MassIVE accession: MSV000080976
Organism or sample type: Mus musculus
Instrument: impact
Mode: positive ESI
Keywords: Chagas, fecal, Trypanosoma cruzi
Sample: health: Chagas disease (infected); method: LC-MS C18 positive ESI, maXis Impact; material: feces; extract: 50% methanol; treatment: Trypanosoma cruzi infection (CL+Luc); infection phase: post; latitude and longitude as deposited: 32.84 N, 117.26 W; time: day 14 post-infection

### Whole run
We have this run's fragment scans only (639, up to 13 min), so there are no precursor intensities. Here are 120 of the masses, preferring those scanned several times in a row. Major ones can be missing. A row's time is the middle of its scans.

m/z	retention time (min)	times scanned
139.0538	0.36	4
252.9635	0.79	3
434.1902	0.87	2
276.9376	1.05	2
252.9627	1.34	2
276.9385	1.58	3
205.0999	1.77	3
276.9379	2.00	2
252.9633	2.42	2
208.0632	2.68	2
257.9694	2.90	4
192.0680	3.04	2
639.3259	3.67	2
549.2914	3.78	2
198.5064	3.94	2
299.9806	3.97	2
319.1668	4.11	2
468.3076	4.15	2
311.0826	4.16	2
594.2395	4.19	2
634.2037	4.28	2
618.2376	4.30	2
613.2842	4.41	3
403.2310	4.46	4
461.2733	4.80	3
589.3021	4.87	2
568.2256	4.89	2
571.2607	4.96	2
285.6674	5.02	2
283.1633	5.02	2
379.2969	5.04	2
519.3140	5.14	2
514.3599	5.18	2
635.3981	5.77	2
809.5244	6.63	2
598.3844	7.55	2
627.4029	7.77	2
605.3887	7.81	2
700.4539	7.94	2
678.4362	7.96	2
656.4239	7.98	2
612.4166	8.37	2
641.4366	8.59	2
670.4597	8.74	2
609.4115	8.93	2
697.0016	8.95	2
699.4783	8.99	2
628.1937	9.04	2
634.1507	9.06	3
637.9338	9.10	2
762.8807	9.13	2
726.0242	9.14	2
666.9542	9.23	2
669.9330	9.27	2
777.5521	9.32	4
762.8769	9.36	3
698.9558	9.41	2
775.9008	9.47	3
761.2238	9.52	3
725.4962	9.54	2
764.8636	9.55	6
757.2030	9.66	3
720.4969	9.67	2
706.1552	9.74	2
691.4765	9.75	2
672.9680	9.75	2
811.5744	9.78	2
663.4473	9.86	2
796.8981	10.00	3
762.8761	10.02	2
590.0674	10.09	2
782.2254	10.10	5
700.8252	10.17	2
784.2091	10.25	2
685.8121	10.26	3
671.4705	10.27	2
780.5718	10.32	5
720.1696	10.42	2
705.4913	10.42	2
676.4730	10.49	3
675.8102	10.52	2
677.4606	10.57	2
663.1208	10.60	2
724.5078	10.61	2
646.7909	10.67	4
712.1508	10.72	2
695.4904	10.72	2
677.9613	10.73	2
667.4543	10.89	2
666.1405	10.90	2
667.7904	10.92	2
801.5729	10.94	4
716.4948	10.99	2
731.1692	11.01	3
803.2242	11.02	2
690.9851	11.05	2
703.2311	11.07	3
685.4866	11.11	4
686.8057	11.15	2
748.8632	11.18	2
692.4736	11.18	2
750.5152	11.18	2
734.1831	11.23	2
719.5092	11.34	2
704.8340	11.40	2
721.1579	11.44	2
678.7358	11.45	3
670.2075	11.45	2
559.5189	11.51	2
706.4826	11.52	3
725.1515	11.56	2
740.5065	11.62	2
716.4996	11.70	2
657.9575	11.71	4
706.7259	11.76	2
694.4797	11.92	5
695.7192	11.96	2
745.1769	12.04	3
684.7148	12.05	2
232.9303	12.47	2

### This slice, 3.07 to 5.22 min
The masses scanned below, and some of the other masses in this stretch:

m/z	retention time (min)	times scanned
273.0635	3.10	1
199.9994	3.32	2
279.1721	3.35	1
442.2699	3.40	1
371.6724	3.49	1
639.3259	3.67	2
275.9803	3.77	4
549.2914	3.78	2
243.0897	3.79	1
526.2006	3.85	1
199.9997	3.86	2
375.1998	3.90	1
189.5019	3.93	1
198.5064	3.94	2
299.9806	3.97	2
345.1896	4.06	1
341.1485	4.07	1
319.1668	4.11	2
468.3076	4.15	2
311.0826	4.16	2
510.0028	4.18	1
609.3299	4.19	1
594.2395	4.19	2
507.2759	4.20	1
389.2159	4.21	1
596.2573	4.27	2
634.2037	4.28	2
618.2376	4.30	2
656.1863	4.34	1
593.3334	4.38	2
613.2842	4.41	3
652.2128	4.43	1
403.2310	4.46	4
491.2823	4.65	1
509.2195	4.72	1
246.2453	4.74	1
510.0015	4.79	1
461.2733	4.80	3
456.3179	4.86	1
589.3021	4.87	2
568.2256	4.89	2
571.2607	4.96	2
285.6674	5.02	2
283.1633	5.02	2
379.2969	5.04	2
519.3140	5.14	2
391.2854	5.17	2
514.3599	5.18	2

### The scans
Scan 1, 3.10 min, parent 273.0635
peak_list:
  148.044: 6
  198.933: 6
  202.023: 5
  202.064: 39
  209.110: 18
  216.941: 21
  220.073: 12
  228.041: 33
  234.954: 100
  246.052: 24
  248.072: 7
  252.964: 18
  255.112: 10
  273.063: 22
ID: Mass differences fit HCN to 246.052, CH3NO to 228.041. No formula scored well. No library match.

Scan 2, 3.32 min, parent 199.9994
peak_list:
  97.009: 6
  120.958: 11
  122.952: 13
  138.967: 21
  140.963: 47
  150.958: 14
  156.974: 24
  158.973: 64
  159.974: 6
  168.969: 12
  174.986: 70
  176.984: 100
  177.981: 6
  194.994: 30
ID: Likely inorganic or metal-containing ion. Confidence 0.80.

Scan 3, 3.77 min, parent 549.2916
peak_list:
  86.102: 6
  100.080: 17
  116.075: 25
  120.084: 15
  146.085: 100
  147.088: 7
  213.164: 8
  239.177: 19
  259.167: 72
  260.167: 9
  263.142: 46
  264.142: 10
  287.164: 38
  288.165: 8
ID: Tentative composition C27H41N4O8+. Confidence 0.63.
Peak formulas, by exact mass: 213.164 C16H21+; 239.177 C13H23N2O2+; 259.167 C12H23N2O4+; 260.167 C16H22NO2+; 263.142 C14H19N2O3+

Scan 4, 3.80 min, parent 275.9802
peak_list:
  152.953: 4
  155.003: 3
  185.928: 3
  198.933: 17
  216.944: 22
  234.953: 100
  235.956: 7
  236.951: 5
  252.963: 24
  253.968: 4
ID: Likely inorganic or metal-containing ion. Confidence 0.80.

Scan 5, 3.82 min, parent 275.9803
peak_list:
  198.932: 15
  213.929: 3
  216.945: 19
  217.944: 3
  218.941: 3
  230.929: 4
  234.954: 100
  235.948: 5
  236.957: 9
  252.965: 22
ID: Likely inorganic or metal-containing ion. Confidence 0.80.

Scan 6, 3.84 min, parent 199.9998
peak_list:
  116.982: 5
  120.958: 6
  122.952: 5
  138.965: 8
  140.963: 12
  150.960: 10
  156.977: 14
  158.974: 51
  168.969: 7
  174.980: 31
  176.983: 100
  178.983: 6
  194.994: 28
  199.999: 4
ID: Likely inorganic or metal-containing ion. Confidence 0.80.

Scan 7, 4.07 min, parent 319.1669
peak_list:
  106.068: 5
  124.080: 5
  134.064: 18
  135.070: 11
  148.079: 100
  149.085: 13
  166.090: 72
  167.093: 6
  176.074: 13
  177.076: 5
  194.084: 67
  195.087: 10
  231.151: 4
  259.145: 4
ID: The ion is C17H23N2O4+. A better scan would help confirm this. Some main peaks are unassigned, so the spectrum may be mixed.

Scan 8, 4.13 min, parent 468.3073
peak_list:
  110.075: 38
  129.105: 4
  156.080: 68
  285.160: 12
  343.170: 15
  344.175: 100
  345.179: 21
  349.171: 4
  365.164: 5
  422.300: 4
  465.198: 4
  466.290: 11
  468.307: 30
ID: Tentative composition C24H42N3O6+. A better scan would help confirm this. Some main peaks are unassigned, so the spectrum may be mixed.

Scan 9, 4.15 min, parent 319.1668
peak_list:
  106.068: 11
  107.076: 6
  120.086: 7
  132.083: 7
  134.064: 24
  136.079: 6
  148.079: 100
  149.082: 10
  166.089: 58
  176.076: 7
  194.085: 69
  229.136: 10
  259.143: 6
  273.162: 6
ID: Tentative composition C17H23N2O4+. A better scan would help confirm this. Some main peaks are unassigned, so the spectrum may be mixed.

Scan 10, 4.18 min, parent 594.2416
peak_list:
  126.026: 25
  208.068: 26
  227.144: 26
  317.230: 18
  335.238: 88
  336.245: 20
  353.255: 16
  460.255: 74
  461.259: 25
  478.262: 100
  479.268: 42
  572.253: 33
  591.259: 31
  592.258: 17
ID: Ion C26H44NO10S2+, likely [M+H]+ of C26H43NO10S2; structure open. Confidence 0.83.
Structure candidates for C26H43NO10S2 [M+H]+, most likely first: CC(CCC(=O)NCCS(=O)(=O)O)C1CCC2C3C(=O)CC4CC(OS(=O)(=O)O)CCC4(C)C3CC(O)C12C (in silico) 0.04; CC(CCC(=O)NCCS(=O)(=O)O)C1CCC2C3C(OS(=O)(=O)O)CC4CC(=O)CCC4(C)C3CC(O)C12C (in silico) 0.03; CC(CCC(=O)NCCS(=O)(=O)O)C1CCC2C3C(O)CC4CC(=O)CCC4(C)C3CC(OS(=O)(=O)O)C12C (in silico) 0.03; something else 0.90
Peak formulas, by exact mass: 227.144 C16H19O+; 335.238 C24H31O+

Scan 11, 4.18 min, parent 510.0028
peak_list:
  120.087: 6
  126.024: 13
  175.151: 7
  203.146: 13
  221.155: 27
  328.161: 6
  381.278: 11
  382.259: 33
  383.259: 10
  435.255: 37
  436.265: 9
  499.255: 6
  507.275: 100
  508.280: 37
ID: No formula scored well. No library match.

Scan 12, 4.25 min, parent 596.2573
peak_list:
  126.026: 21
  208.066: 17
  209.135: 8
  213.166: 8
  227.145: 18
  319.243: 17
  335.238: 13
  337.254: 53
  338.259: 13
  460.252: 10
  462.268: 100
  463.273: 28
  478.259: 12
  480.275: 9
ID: Tentatively 3-Sulfocholyltaurine, CC(CCC(=O)NCCS(=O)(=O)O)C1CCC2C3C(O)CC4CC(OS(=O)(=O)O)CCC4(C)C3CC(O)C12C or a related isomer (C26H45NO10S2, [M+H]+). Confidence 0.52.
Structure candidates for C26H45NO10S2 [M+H]+, most likely first: 3-Sulfocholyltaurine, CC(CCC(=O)NCCS(=O)(=O)O)C1CCC2C3C(O)CC4CC(OS(=O)(=O)O)CCC4(C)C3CC(O)C12C 0.40; CC(CCC(=O)NCCS(=O)(=O)O)C1CCC2C3C(OS(=O)(=O)O)CC4CC(O)CCC4(C)C3CC(O)C12C 0.13; CC(CCC(=O)NCCS(=O)(=O)O)C1CCC2C3C(OS(=O)(=O)O)C(O)C4CC(O)CCC4(C)C3CCC12C 0.06; something else 0.41
Peak formulas, by exact mass: 208.066 C7H14NO4S+; 209.135 C16H17+; 213.166 C16H21+; 227.145 C16H19O+; 319.243 C24H31+; 335.238 C24H31O+; 337.254 C24H33O+

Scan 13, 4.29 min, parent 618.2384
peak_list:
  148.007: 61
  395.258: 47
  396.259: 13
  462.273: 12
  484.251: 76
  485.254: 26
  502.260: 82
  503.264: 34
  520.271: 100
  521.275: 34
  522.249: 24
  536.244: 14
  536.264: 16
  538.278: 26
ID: Elutes with scan 12, and together they fit one molecule, C26H45NO10S2, as [M+H]+ there and [M+Na]+ here. Tentatively 3-Sulfocholyltaurine, CC(CCC(=O)NCCS(=O)(=O)O)C1CCC2C3C(O)CC4CC(OS(=O)(=O)O)CCC4(C)C3CC(O)C12C or a related isomer (C26H45NO10S2, [M+Na]+). Confidence 0.51.
Structure candidates for C26H45NO10S2 [M+Na]+, most likely first: 3-Sulfocholyltaurine, CC(CCC(=O)NCCS(=O)(=O)O)C1CCC2C3C(O)CC4CC(OS(=O)(=O)O)CCC4(C)C3CC(O)C12C 0.13; CC(CCC(=O)NCCS(=O)(=O)O)C1CCC2C3C(OS(=O)(=O)O)CC4CC(O)CCC4(C)C3CC(O)C12C 0.09; CC(CCC(=O)NCCS(=O)(=O)O)C1CCC2C3C(OS(=O)(=O)O)C(O)C4CC(O)CCC4(C)C3CCC12C 0.07; something else 0.71
Peak formulas, by exact mass: 148.007 C4H6NO3S+; 520.271 C26H43NNaO6S+

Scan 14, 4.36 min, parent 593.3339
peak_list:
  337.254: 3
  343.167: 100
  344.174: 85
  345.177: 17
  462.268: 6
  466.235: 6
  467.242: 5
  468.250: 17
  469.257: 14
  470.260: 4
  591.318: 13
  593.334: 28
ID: Ion C33H45N4O6+, likely [M+H]+ of C33H44N4O6; structure open. Confidence 0.88. Likely class: Tetrapyrroles and derivatives.
Structure candidates for C33H44N4O6 [M+H]+, most likely first: CCC1=C(C)C(=O)NC1CC1=NC(=Cc2[nH]c(CC3NC(=O)C(CC)C3C)c(C)c2CCC(=O)O)C(CCC(=O)O)=C1C (in silico) 0.12; CCC=C(C)C(Cc1[nH]c(C=C2N=C(CC3NC(=O)C(C)=C3CC)C(C)=C2CCC(=O)O)c(CCC(=O)O)c1C)NC=O 0.04; something else 0.84
Peak formulas, by exact mass: 343.167 C19H23N2O4+; 462.268 C29H36NO4+; 466.235 C26H32N3O5+; 467.242 C28H35O6+; 468.250 C26H34N3O5+; 593.334 C33H45N4O6+ (precursor)

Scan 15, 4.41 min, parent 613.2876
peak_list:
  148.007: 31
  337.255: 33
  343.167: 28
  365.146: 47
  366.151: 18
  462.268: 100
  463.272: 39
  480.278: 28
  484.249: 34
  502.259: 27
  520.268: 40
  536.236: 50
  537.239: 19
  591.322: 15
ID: Ion C26H49N2O10S2+, likely [M+NH4]+ of C26H45NO10S2; structure open. Another ion of the same compound would help confirm this. Confidence 0.70.
Peak formulas, by exact mass: 148.007 C4H6NO3S+; 536.236 C24H42NO8S2+

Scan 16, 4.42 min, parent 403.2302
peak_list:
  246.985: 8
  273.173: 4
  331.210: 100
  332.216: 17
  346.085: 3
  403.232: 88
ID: Ion C18H36NaO8+, likely [M+Na]+ of C18H36O8; structure open. Confidence 0.85.
Peak formulas, by exact mass: 331.210 C15H32NaO6+; 403.232 C18H36NaO8+ (precursor)

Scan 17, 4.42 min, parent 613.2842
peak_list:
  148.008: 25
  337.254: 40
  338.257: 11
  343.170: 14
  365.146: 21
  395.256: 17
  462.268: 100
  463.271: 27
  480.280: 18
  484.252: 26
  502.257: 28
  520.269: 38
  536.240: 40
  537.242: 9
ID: Tentative composition C26H49N2O10S2+. Another ion of the same compound would help confirm this. Confidence 0.77.
Peak formulas, by exact mass: 148.008 C4H6NO3S+; 343.170 C16H27N2O4S+; 536.240 C24H42NO8S2+

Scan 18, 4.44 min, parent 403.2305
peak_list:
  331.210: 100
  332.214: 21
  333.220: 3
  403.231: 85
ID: Ion C18H36NaO8+, likely [M+Na]+ of C18H36O8; structure open. Confidence 0.85.

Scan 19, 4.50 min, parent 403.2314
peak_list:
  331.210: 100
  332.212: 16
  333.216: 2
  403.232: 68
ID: Ion C18H36NaO8+, likely [M+Na]+ of C18H36O8; structure open. Confidence 0.85.
Peak formulas, by exact mass: 331.210 C15H32NaO6+; 403.232 C18H36NaO8+ (precursor)

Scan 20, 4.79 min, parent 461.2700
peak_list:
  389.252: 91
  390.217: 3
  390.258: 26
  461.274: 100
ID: Ion C21H42NaO9+, likely [M+Na]+ of C21H42O9; structure open. Confidence 0.78.
Structure candidates for C21H42O9 [M+Na]+, most likely first: CC(O)COC(C)COC(C)COC(C)COC(C)COC(C)COCCC(=O)O 0.24; CC(O)COC(C)COC(C)COC(C)COC(C)COC(C)COC(C)C(=O)O (in silico) 0.11; something else 0.65

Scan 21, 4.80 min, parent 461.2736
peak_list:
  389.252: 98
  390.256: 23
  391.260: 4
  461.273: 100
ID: Ion C21H42NaO9+, likely [M+Na]+ of C21H42O9; structure open. Confidence 0.78.
Structure candidates for C21H42O9 [M+Na]+, most likely first: CC(O)COC(C)COC(C)COC(C)COC(C)COC(C)COCCC(=O)O 0.24; CC(O)COC(C)COC(C)COC(C)COC(C)COC(C)COC(C)C(=O)O (in silico) 0.11; something else 0.65

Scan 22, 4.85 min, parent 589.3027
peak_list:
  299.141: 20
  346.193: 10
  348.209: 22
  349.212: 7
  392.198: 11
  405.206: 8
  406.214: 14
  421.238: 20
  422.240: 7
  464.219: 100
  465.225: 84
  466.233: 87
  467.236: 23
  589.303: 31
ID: Ion C33H41N4O6+, likely [M+H]+ of C33H40N4O6; structure open. Confidence 0.87.
Structure candidates for C33H40N4O6 [M+H]+, most likely first: CC=C1C(=CC2=NC(=Cc3[nH]c(CC4NC(=O)C(CC)=C4C)c(C)c3CCC(=O)O)C(CCC(=O)O)=C2C)NC(=O)C1C (in silico) 0.13; something else 0.87
Peak formulas, by exact mass: 299.141 C17H19N2O3+; 346.193 C22H24N3O+; 348.209 C22H26N3O+; 392.198 C23H26N3O3+; 406.214 C24H28N3O3+; 464.219 C26H30N3O5+; 466.233 C26H32N3O5+; 589.303 C33H41N4O6+ (precursor)

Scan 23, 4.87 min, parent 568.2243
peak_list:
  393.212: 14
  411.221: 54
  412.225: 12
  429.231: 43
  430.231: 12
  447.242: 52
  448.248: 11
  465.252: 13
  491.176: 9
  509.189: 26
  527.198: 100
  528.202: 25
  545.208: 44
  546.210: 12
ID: Formula candidates: C27H38NO10S+, score 0.16. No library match.

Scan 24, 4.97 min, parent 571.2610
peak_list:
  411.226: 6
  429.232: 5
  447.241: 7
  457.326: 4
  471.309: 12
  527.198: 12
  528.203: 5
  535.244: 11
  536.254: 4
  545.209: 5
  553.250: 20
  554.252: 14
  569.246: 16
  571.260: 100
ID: Mass differences fit H2O to 553.250, 2 H2O to 535.244. No formula scored well. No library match.

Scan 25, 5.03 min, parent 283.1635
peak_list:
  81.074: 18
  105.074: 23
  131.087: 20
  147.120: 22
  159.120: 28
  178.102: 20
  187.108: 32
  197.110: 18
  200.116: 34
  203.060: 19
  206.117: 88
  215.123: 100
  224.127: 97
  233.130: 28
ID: No formula scored well. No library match.

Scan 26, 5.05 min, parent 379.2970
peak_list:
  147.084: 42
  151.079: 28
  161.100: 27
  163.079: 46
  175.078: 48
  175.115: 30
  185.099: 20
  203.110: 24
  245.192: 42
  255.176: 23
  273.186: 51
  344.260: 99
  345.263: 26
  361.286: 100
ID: Tentative composition C22H39N2O3+. Some main peaks are unassigned, so the spectrum may be mixed.

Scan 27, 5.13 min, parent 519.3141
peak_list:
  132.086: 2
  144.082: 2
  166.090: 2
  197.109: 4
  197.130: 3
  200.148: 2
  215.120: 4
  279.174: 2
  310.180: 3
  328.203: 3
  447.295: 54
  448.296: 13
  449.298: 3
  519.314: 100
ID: Tentative composition C24H48NaO10+. Another ion of the same compound would help confirm this. Confidence 0.66.

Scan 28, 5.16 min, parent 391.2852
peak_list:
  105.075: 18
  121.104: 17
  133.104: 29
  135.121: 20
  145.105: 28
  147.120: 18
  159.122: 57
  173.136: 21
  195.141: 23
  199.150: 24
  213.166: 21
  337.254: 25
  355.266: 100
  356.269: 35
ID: The ion is C24H39O4+. A better scan would help confirm this. Some main peaks are unassigned, so the spectrum may be mixed.

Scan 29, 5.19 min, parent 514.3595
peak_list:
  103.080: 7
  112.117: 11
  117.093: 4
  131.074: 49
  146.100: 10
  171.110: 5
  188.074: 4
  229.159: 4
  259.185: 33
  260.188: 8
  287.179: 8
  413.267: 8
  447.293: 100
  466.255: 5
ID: Tentative composition C24H52NO10+. A better scan would help confirm this.

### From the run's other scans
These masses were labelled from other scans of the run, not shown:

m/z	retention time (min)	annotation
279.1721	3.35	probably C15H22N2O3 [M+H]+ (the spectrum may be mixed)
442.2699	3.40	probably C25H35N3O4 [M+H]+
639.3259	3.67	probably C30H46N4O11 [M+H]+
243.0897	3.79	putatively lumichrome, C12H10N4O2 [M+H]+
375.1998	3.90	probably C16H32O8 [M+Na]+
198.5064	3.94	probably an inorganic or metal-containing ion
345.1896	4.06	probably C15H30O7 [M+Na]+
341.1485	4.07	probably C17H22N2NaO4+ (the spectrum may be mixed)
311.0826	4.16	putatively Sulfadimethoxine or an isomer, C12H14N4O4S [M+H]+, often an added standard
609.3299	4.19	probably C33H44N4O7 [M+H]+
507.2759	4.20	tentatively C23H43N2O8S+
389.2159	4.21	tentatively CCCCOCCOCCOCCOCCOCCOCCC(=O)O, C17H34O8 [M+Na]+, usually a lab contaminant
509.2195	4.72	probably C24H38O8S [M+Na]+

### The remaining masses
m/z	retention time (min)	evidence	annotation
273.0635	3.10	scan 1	no label
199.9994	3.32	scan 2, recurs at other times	probably an inorganic or metal-containing ion (perhaps background, or a peak's tail)
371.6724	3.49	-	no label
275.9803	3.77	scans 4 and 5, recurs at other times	probably an inorganic or metal-containing ion (perhaps background, or a peak's tail)
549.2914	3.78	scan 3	tentatively C27H41N4O8+
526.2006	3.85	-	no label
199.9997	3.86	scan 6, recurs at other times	probably an inorganic or metal-containing ion (perhaps background, or a peak's tail)
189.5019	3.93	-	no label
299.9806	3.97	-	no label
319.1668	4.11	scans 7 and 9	probably C17H23N2O4+ (the spectrum may be mixed)
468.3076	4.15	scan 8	tentatively C24H42N3O6+ (the spectrum may be mixed)
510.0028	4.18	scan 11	no label
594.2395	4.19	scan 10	probably C26H43NO10S2 [M+H]+
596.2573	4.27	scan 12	tentatively 3-Sulfocholyltaurine or an isomer, C26H45NO10S2 [M+H]+
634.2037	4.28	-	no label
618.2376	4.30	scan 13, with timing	probably [M+Na]+ of the molecule that gives 596.2573 (tentatively 3-Sulfocholyltaurine or an isomer)
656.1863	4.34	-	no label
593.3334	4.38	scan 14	probably C33H44N4O6 [M+H]+
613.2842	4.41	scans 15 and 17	probably C26H45NO10S2 [M+NH4]+
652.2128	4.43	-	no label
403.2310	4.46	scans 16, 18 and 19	probably C18H36O8 [M+Na]+
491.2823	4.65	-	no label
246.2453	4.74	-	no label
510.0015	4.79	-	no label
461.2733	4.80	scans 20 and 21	probably C21H42O9 [M+Na]+
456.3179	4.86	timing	probably [M+NH4]+ of the molecule that gives 461.2733 (C21H42O9)
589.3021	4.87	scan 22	probably C33H40N4O6 [M+H]+
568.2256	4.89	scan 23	no label
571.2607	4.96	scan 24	no label
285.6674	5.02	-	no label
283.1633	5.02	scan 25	no label
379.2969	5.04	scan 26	tentatively C22H39N2O3+ (the spectrum may be mixed)
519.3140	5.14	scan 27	tentatively C24H48NaO10+
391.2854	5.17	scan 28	probably C24H39O4+ (the spectrum may be mixed)
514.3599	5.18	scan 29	tentatively C24H52NO10+

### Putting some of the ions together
- At 4.27 min, 2 masses probably come from one molecule, tentatively 3-Sulfocholyltaurine or an isomer (C26H45NO10S2): 596.2573 [M+H]+ and 618.2376 [M+Na]+.
- At 4.80 min, 2 masses probably come from one molecule, C21H42O9: 461.2733 [M+Na]+ and 456.3179 [M+NH4]+.